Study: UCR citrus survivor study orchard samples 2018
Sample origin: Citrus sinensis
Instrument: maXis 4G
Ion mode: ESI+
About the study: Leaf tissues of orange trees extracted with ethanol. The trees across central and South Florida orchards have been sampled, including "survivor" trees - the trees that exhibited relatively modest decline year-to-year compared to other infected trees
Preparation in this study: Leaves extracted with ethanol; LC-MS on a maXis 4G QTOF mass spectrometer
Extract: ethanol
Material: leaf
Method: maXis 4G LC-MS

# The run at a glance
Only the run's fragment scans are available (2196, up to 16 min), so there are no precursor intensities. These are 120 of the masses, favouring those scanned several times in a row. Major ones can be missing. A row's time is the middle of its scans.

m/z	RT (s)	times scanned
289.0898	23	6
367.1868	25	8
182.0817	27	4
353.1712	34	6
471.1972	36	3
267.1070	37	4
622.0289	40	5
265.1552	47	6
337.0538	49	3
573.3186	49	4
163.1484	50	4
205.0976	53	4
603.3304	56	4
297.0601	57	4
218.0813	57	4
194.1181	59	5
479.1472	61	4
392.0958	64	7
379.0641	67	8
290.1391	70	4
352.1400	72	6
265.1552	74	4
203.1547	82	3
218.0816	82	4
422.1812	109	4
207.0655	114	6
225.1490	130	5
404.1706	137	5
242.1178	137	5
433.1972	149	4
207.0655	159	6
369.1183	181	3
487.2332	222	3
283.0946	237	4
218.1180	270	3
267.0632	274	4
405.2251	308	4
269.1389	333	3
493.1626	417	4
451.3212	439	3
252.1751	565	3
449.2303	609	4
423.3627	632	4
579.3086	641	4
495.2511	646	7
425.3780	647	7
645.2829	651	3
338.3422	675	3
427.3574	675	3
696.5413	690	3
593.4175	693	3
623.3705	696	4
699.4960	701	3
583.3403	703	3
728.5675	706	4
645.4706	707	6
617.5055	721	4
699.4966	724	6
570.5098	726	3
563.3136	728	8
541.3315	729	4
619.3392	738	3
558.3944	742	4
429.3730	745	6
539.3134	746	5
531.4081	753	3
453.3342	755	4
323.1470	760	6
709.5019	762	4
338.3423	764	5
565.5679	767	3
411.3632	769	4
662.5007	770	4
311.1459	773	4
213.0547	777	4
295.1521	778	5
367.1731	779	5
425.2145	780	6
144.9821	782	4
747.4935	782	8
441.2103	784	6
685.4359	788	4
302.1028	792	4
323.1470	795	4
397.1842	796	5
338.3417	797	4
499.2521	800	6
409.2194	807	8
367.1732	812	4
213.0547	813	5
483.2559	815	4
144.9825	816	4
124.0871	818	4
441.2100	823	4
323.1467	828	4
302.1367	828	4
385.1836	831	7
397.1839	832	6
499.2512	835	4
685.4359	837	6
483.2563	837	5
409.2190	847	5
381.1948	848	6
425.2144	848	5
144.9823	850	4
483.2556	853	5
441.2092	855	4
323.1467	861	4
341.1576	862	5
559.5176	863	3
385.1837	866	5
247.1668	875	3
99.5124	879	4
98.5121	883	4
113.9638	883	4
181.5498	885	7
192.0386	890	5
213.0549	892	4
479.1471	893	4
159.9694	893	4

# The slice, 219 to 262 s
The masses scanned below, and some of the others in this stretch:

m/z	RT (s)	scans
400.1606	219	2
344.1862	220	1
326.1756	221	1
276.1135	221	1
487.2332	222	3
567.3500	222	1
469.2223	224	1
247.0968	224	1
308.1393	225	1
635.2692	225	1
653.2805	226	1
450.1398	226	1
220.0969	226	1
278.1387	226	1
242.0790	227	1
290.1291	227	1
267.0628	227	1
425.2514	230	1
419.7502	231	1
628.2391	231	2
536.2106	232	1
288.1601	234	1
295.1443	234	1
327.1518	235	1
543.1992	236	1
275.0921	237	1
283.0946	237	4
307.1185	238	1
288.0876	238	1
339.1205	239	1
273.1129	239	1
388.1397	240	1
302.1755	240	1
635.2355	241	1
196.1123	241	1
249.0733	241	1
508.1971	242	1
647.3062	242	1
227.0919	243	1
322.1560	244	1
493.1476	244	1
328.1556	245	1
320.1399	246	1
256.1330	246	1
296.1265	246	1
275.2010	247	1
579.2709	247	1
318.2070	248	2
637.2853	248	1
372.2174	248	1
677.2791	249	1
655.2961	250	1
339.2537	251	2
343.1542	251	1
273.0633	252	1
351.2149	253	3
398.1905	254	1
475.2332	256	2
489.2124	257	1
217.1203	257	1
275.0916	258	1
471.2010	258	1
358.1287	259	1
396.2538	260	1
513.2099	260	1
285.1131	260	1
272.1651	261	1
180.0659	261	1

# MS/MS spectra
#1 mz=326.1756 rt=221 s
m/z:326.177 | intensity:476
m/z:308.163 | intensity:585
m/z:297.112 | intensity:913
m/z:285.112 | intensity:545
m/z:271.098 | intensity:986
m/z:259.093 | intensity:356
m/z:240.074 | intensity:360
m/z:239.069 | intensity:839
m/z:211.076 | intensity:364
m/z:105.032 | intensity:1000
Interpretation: Likely formula C20H23NO3 ([M+H]+, ion C20H24NO3+). Some main peaks are unassigned, so the spectrum may be mixed.

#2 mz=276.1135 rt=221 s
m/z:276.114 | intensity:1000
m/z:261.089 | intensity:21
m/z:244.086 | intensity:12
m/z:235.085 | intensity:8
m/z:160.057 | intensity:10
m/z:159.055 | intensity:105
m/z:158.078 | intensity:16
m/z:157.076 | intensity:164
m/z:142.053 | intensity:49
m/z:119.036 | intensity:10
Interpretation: Likely formula C17H13N3O ([M+H]+, ion C17H14N3O+). Likely class: Diazanaphthalenes.
Fragment ions:
- 142.053 = C9H6N2+•
- 157.076 = C10H9N2+
- 159.055 = C9H7N2O+
- 244.086 = C16H10N3+
- 261.089 = C16H11N3O+•
- 276.114 = precursor

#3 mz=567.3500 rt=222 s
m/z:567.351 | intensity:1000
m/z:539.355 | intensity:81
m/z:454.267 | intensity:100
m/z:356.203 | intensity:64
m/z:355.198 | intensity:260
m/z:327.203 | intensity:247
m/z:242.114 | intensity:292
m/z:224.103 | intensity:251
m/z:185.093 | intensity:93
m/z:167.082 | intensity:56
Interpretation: Likely formula C27H46N6O7 ([M+H]+, ion C27H47N6O7+). Likely class: Carboxylic acids and derivatives.
Candidates for C27H46N6O7 [M+H]+, with the chance of each:
- Cyclo(glycylleucylvalylleucylprolylseryl), CC(C)CC1N=C(O)C(C(C)C)N=C(O)C(CC(C)C)N=C(O)CN=C(O)C(CO)N=C(O)C2CCCN2C1=O 0.09
- CCC(C)C1NC(=O)CNC(=O)C(CO)NC(=O)C2CCCN2C(=O)C(C(C)CC)NC(=O)C(C(C)C)NC1=O (in silico) 0.06
- other 0.85
Fragment ions:
- 167.082 = C8H11N2O2+
- 185.093 = C8H13N2O3+
- 224.103 = C10H14N3O3+
- 242.114 = C10H16N3O4+
- 327.203 = C15H27N4O4+
- 355.198 = C16H27N4O5+
- 454.267 = C21H36N5O6+
- 539.355 = C26H47N6O6+
- 567.351 = precursor

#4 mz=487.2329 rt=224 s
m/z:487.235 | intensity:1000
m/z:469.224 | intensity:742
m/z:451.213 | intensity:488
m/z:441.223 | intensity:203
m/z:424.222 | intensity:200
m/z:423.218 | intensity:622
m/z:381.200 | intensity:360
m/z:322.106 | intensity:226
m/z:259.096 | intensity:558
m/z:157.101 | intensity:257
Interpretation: Composition C27H35O8+; not identified further.

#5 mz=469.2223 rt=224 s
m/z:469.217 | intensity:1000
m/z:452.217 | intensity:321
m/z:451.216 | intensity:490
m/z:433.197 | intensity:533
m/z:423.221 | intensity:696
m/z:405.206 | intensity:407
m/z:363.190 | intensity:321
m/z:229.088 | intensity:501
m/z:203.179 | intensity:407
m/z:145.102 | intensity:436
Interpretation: Losses from the precursor: CH2O2 + H2O to 405.206. No formula scored well. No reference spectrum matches.

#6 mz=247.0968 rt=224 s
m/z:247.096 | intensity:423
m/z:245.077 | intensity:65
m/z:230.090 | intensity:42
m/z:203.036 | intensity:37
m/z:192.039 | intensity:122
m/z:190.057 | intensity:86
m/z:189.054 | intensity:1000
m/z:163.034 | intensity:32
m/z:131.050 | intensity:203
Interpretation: Tentative composition C14H15O4+. This ion alone may not settle the call.
Fragment ions:
- 189.054 = C11H9O3+
- 247.096 = precursor

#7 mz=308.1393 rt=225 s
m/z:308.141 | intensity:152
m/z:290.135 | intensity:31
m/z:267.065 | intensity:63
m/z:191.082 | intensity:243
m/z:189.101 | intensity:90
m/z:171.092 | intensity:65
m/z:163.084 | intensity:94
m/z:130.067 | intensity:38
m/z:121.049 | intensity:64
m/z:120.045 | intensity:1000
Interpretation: Likely formula C18H17N3O2 ([M+H]+, ion C18H18N3O2+). A better scan would help confirm this.
Fragment ions:
- 120.045 = C7H6NO+
- 171.092 = C11H11N2+
- 191.082 = C10H11N2O2+
- 308.141 = precursor

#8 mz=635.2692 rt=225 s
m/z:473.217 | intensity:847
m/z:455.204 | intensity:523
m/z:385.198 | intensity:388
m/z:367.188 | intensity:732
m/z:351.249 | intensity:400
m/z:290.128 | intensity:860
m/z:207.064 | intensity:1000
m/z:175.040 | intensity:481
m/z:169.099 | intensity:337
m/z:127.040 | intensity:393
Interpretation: Tentative composition C30H44NaO13+.
Fragment ions:
- 127.040 = C6H7O3+
- 175.040 = C10H7O3+
- 207.064 = C9H12NaO4+
- 290.128 = C18H19NaO2+•
- 367.188 = C21H28NaO4+
- 385.198 = C21H30NaO5+
- 455.204 = C24H32NaO7+

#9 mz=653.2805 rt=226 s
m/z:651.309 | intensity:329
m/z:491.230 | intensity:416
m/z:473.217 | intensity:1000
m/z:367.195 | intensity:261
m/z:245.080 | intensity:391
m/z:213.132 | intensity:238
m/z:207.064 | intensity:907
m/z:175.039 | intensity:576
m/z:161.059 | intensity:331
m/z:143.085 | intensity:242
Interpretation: Tentative composition C32H45O14+.
Fragment ions:
- 143.085 = C11H11+
- 175.039 = C10H7O3+
- 207.064 = C11H11O4+
- 245.080 = C14H13O4+
- 367.195 = C16H31O9+
- 473.217 = C26H33O8+
- 491.230 = C26H35O9+

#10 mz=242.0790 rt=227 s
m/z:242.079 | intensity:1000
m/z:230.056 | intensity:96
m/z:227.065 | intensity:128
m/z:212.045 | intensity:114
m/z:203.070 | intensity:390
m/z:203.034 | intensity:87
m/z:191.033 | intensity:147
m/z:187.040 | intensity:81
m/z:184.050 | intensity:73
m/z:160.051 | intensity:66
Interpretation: Tentative composition C12H13NNaO3+. This ion alone may not settle the call.
Fragment ions:
- 160.051 = C8H9NaO2+•
- 184.050 = C10H9NaO2+•
- 187.040 = C11H7O3+
- 203.070 = C12H11O3+
- 212.045 = C11H9NaO3+•
- 242.079 = precursor

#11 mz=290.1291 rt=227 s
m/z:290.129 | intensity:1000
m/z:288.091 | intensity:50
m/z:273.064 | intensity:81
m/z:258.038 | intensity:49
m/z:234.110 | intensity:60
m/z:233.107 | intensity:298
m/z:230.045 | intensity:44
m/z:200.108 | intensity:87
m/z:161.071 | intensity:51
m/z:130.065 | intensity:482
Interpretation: Likely formula C18H15N3O ([M+H]+, ion C18H16N3O+). A better scan would help confirm this.
Candidates for C18H15N3O [M+H]+, with the chance of each:
- 2-(1H-indol-3-ylmethyl)-3-methyl-2,7-naphthyridin-1-one, Cc1cc2ccncc2c(=O)n1Cc1c[nH]c2ccccc12 0.10
- 2-[2-(1H-indol-3-yl)ethyl]-3H-quinazolin-4-one, O=c1[nH]c(CCc2c[nH]c3ccccc23)nc2ccccc12 0.04
- other 0.86
Fragment ions:
- 130.065 = C9H8N+
- 161.071 = C9H9N2O+
- 233.107 = C16H13N2+
- 290.129 = precursor

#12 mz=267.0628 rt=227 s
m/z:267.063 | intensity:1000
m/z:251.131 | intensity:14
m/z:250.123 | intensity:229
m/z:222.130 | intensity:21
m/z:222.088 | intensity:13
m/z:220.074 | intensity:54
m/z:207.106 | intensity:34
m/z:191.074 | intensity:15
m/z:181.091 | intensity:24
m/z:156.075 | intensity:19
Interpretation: Tentative composition C14H12NaO4+. This ion alone may not settle the call.

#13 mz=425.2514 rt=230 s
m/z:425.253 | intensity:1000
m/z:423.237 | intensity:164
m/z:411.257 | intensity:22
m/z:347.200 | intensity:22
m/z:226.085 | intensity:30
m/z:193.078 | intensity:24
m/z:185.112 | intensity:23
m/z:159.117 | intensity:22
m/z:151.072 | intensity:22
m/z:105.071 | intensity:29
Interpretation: By mass alone: 159.117 C12H15+. No formula scored well. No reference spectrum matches.

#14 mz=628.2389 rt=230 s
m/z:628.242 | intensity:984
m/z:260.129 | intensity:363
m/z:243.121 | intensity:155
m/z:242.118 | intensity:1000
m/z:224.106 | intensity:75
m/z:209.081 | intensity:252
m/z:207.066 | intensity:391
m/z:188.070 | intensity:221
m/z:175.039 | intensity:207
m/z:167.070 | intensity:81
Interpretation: Tentative composition C32H38NO12+. Likely class: Cinnamic acids and derivatives.
Fragment ions:
- 167.070 = C9H11O3+
- 175.039 = C10H7O3+
- 188.070 = C11H10NO2+
- 207.066 = C11H11O4+
- 209.081 = C11H13O4+
- 242.118 = C15H16NO2+
- 260.129 = C15H18NO3+
- 628.242 = precursor

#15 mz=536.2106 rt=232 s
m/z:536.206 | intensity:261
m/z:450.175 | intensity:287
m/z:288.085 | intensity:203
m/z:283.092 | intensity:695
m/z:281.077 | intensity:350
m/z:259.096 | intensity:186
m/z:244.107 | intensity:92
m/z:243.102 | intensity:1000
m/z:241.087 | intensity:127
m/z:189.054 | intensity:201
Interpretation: Candidate ion formulas, none certain: C22H38N3O8S2+, score 0.23. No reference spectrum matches.

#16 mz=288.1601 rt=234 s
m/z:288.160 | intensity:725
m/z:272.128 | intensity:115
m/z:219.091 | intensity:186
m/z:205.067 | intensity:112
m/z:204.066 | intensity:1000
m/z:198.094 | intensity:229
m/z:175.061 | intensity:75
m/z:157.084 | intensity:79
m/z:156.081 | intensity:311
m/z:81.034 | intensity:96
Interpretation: Likely formula C17H21NO3 ([M+H]+, ion C17H22NO3+).
Fragment ions:
- 81.034 = C5H5O+
- 156.081 = C11H10N+
- 204.066 = C11H10NO3+
- 272.128 = C16H18NO3+
- 288.160 = precursor

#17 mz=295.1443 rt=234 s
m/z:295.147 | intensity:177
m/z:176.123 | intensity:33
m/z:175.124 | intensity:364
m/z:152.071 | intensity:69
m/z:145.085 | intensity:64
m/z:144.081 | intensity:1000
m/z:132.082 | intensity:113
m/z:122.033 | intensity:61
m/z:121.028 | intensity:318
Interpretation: Likely formula C18H18N2O2 ([M+H]+, ion C18H19N2O2+).
Candidates for C18H18N2O2 [M+H]+, with the chance of each:
- CN(CCc1c[nH]c2ccccc12)C(=O)c1ccccc1O (in silico) 0.16
- other 0.84
Fragment ions:
- 121.028 = C7H5O2+
- 132.082 = C9H10N+
- 144.081 = C10H10N+
- 152.071 = C8H10NO2+
- 175.124 = C11H15N2+
- 295.147 = precursor

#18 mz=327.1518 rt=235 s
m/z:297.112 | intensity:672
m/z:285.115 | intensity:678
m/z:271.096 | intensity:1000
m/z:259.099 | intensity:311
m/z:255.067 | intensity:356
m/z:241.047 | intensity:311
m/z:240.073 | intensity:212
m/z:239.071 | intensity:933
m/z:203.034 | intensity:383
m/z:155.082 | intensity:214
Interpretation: By mass alone: 155.082 C7H11N2O2+. No formula scored well. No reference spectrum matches.

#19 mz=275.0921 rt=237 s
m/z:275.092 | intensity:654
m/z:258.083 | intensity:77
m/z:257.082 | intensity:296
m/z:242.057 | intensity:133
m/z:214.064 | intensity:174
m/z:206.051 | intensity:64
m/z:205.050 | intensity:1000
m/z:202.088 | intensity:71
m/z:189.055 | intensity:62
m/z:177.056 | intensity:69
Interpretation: Likely formula C15H14O5 ([M+H]+, ion C15H15O5+). Likely class: Coumarins and derivatives.
Fragment ions:
- 189.055 = C11H9O3+
- 205.050 = C11H9O4+
- 275.092 = precursor

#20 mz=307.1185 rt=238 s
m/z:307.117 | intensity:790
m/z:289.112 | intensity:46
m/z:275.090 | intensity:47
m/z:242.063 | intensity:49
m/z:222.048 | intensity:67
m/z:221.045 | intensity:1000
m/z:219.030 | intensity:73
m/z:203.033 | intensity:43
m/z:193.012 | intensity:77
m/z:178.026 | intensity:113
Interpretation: Likely formula C16H18O6 ([M+H]+, ion C16H19O6+).
Fragment ions:
- 178.026 = C9H6O4+•
- 203.033 = C11H7O4+
- 219.030 = C11H7O5+
- 221.045 = C11H9O5+
- 307.117 = precursor

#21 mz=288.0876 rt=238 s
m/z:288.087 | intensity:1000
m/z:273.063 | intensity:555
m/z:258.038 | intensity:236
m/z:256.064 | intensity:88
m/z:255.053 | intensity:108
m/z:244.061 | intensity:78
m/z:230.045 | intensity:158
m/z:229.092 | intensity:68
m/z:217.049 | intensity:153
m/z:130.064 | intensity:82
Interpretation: Likely formula C15H13NO5 ([M+H]+, ion C15H14NO5+). A better scan would help confirm this.
Candidates for C15H13NO5 [M+H]+, with the chance of each:
- Citrusinine II, COc1c(O)cc(O)c2c(=O)c3cccc(O)c3n(C)c12 0.17
- Grandisine III, COc1c(O)ccc2c(=O)c3c(O)cc(O)cc3n(C)c12 0.07
- 1,3,5-trihydroxy-2-methoxy-10-methylacridin-9-one, COc1c(O)cc2c(c1O)c(=O)c1cccc(O)c1n2C 0.04
- other 0.72
Fragment ions:
- 217.049 = C12H9O4+
- 230.045 = C12H8NO4+
- 244.061 = C13H10NO4+
- 255.053 = C14H9NO4+•
- 273.063 = C14H11NO5+•
- 288.087 = precursor

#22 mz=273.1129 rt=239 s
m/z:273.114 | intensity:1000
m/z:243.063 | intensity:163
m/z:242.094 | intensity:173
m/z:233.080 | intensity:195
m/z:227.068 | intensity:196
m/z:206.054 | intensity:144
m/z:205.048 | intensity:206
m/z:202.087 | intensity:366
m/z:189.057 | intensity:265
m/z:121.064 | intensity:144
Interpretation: No formula scored well. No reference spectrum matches.

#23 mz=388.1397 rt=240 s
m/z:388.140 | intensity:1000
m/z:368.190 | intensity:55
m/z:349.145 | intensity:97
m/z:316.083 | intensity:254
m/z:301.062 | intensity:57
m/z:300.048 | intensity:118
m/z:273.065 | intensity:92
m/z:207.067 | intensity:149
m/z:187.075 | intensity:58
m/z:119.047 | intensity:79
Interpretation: Tentative composition C20H22NO7+.

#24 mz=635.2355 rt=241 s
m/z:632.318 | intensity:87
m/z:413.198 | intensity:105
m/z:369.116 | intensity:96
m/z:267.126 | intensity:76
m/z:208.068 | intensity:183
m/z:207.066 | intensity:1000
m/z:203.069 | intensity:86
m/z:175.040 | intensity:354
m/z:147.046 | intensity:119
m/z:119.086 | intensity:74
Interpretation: Tentative composition C31H39O14+.
Fragment ions:
- 119.086 = C9H11+
- 175.040 = C10H7O3+
- 207.066 = C11H11O4+

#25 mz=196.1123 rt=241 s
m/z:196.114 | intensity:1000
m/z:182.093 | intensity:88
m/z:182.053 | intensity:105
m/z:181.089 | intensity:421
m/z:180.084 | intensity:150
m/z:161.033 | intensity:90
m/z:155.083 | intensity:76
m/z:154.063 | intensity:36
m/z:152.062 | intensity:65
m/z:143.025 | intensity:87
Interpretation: Likely formula C14H13N ([M+H]+, ion C14H14N+).

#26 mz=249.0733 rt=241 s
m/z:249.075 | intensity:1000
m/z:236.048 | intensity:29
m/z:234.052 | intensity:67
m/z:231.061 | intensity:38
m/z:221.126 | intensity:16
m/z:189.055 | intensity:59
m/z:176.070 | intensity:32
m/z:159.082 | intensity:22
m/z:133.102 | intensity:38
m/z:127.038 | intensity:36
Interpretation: Composition C11H14NaO5+; not identified further. This ion alone may not settle the call.

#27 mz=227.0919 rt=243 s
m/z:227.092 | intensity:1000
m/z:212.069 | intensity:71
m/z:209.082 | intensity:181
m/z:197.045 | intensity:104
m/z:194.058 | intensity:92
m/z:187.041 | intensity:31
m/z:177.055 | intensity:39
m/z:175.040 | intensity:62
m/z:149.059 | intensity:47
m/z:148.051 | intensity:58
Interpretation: Likely formula C11H14O5 ([M+H]+, ion C11H15O5+). Likely class: Organooxygen compounds.
Fragment ions:
- 148.051 = C9H8O2+•
- 149.059 = C9H9O2+
- 175.040 = C10H7O3+
- 177.055 = C10H9O3+
- 194.058 = C10H10O4+•
- 197.045 = C9H9O5+
- 209.082 = C11H13O4+
- 212.069 = C10H12O5+•
- 227.092 = precursor

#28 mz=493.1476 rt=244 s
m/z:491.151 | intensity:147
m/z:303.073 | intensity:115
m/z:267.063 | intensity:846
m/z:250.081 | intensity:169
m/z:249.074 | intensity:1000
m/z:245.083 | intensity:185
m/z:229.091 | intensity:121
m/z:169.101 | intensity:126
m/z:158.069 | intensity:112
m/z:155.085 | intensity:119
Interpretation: Tentative composition C25H26NaO9+.
Fragment ions:
- 169.101 = C13H13+
- 229.091 = C7H17O8+
- 249.074 = C11H14NaO5+
- 250.081 = C11H15NaO5+•
- 267.063 = C14H12NaO4+

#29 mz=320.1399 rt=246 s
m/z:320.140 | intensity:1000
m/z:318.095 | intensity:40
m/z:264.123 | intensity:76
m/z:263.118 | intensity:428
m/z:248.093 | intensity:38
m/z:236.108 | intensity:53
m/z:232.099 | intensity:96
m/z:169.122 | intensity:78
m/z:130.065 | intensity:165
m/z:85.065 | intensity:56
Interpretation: Likely formula C19H17N3O2 ([M+H]+, ion C19H18N3O2+).
Fragment ions:
- 85.065 = C5H9O+
- 130.065 = C9H8N+
- 232.099 = C16H12N2+•
- 263.118 = C17H15N2O+
- 320.140 = precursor

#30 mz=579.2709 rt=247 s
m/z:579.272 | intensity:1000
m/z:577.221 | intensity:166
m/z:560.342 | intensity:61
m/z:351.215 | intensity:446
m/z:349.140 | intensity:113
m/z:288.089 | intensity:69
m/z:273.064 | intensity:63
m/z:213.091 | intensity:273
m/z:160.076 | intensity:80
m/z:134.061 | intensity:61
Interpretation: No formula scored well. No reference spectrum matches.

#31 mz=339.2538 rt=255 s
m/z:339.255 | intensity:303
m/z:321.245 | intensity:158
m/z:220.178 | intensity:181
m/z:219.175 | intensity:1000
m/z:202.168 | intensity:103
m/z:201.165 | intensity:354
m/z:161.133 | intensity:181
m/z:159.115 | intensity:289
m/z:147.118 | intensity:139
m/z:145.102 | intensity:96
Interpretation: Tentative composition C20H35O4+. A better scan would help confirm this.

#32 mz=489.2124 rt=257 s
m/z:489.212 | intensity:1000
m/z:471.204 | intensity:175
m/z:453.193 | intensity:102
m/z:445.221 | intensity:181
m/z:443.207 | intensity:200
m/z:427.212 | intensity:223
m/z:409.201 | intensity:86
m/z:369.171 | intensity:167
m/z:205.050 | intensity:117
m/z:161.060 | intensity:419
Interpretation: Composition C26H33O9+; not identified further.
Fragment ions:
- 161.060 = C10H9O2+
- 205.050 = C11H9O4+
- 369.171 = C22H25O5+
- 409.201 = C25H29O5+
- 427.212 = C25H31O6+
- 443.207 = C25H31O7+
- 445.221 = C25H33O7+
- 453.193 = C26H29O7+
- 471.204 = C26H31O8+
- 489.212 = precursor

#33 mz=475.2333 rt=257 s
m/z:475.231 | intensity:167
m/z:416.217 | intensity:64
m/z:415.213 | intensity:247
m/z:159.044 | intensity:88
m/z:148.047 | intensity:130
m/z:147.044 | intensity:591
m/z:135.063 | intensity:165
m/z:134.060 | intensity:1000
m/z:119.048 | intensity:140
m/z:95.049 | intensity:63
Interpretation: Tentative composition C26H35O8+. A better scan would help confirm this. Some main peaks are unassigned, so the spectrum may be mixed.

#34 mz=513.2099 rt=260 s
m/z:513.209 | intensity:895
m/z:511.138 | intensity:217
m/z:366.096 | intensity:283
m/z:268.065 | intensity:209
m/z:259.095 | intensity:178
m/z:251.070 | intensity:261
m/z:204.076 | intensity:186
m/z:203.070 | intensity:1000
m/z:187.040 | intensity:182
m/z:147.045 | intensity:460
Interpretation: Composition C26H34NaO9+; not identified further.
Fragment ions:
- 147.045 = C9H7O2+
- 187.040 = C11H7O3+
- 203.070 = C12H11O3+
- 259.095 = C13H16NaO4+
- 366.096 = C17H18O9+•
- 513.209 = precursor

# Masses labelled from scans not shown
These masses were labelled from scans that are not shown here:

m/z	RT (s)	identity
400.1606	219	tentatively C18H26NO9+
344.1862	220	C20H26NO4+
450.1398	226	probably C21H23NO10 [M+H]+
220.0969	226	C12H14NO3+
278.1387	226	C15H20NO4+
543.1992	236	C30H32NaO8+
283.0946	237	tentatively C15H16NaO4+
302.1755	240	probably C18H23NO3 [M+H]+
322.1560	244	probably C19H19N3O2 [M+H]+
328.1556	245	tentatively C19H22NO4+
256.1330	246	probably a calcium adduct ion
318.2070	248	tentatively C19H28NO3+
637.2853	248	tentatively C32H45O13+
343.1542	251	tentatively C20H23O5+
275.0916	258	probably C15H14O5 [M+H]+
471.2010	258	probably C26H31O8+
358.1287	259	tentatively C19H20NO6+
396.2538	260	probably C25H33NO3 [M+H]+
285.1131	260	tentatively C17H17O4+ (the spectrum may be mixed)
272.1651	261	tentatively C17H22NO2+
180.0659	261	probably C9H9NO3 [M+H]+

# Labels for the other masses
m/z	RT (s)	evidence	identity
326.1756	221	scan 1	probably C20H23NO3 [M+H]+ (the spectrum may be mixed)
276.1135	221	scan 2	probably C17H13N3O [M+H]+
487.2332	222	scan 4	probably C27H35O8+
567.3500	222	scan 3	probably C27H46N6O7 [M+H]+
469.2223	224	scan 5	unknown
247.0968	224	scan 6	tentatively C14H15O4+
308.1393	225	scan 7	probably C18H17N3O2 [M+H]+
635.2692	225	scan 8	tentatively C30H44NaO13+
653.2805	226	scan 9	tentatively C32H45O14+
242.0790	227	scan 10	tentatively C12H13NNaO3+
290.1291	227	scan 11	probably C18H15N3O [M+H]+
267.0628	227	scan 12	tentatively C14H12NaO4+
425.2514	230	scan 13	unknown
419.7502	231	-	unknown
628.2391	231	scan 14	tentatively C32H38NO12+
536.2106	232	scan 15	unknown
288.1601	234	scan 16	probably C17H21NO3 [M+H]+
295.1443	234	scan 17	probably C18H18N2O2 [M+H]+
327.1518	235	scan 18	unknown
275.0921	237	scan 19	probably C15H14O5 [M+H]+
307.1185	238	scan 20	probably C16H18O6 [M+H]+
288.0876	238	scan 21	probably C15H13NO5 [M+H]+
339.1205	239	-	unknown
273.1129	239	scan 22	unknown
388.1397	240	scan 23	tentatively C20H22NO7+
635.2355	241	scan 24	tentatively C31H39O14+
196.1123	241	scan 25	probably C14H13N [M+H]+
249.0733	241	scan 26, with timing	probably [M+Na]+ of the molecule that gives 227.0919 (C11H14O5)
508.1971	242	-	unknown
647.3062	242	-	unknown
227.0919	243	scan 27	probably C11H14O5 [M+H]+
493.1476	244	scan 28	tentatively C25H26NaO9+
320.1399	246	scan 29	probably C19H17N3O2 [M+H]+
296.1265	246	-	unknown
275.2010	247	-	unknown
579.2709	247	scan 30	unknown
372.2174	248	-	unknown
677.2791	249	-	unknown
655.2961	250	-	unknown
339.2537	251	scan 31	tentatively C20H35O4+
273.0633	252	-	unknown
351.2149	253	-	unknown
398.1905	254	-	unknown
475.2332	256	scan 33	tentatively C26H35O8+ (the spectrum may be mixed)
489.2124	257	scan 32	C26H33O9+
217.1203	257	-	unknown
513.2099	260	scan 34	C26H34NaO9+

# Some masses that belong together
- At 243 s, 2 masses probably come from one molecule, C11H14O5: 227.0919 [M+H]+ and 249.0733 [M+Na]+.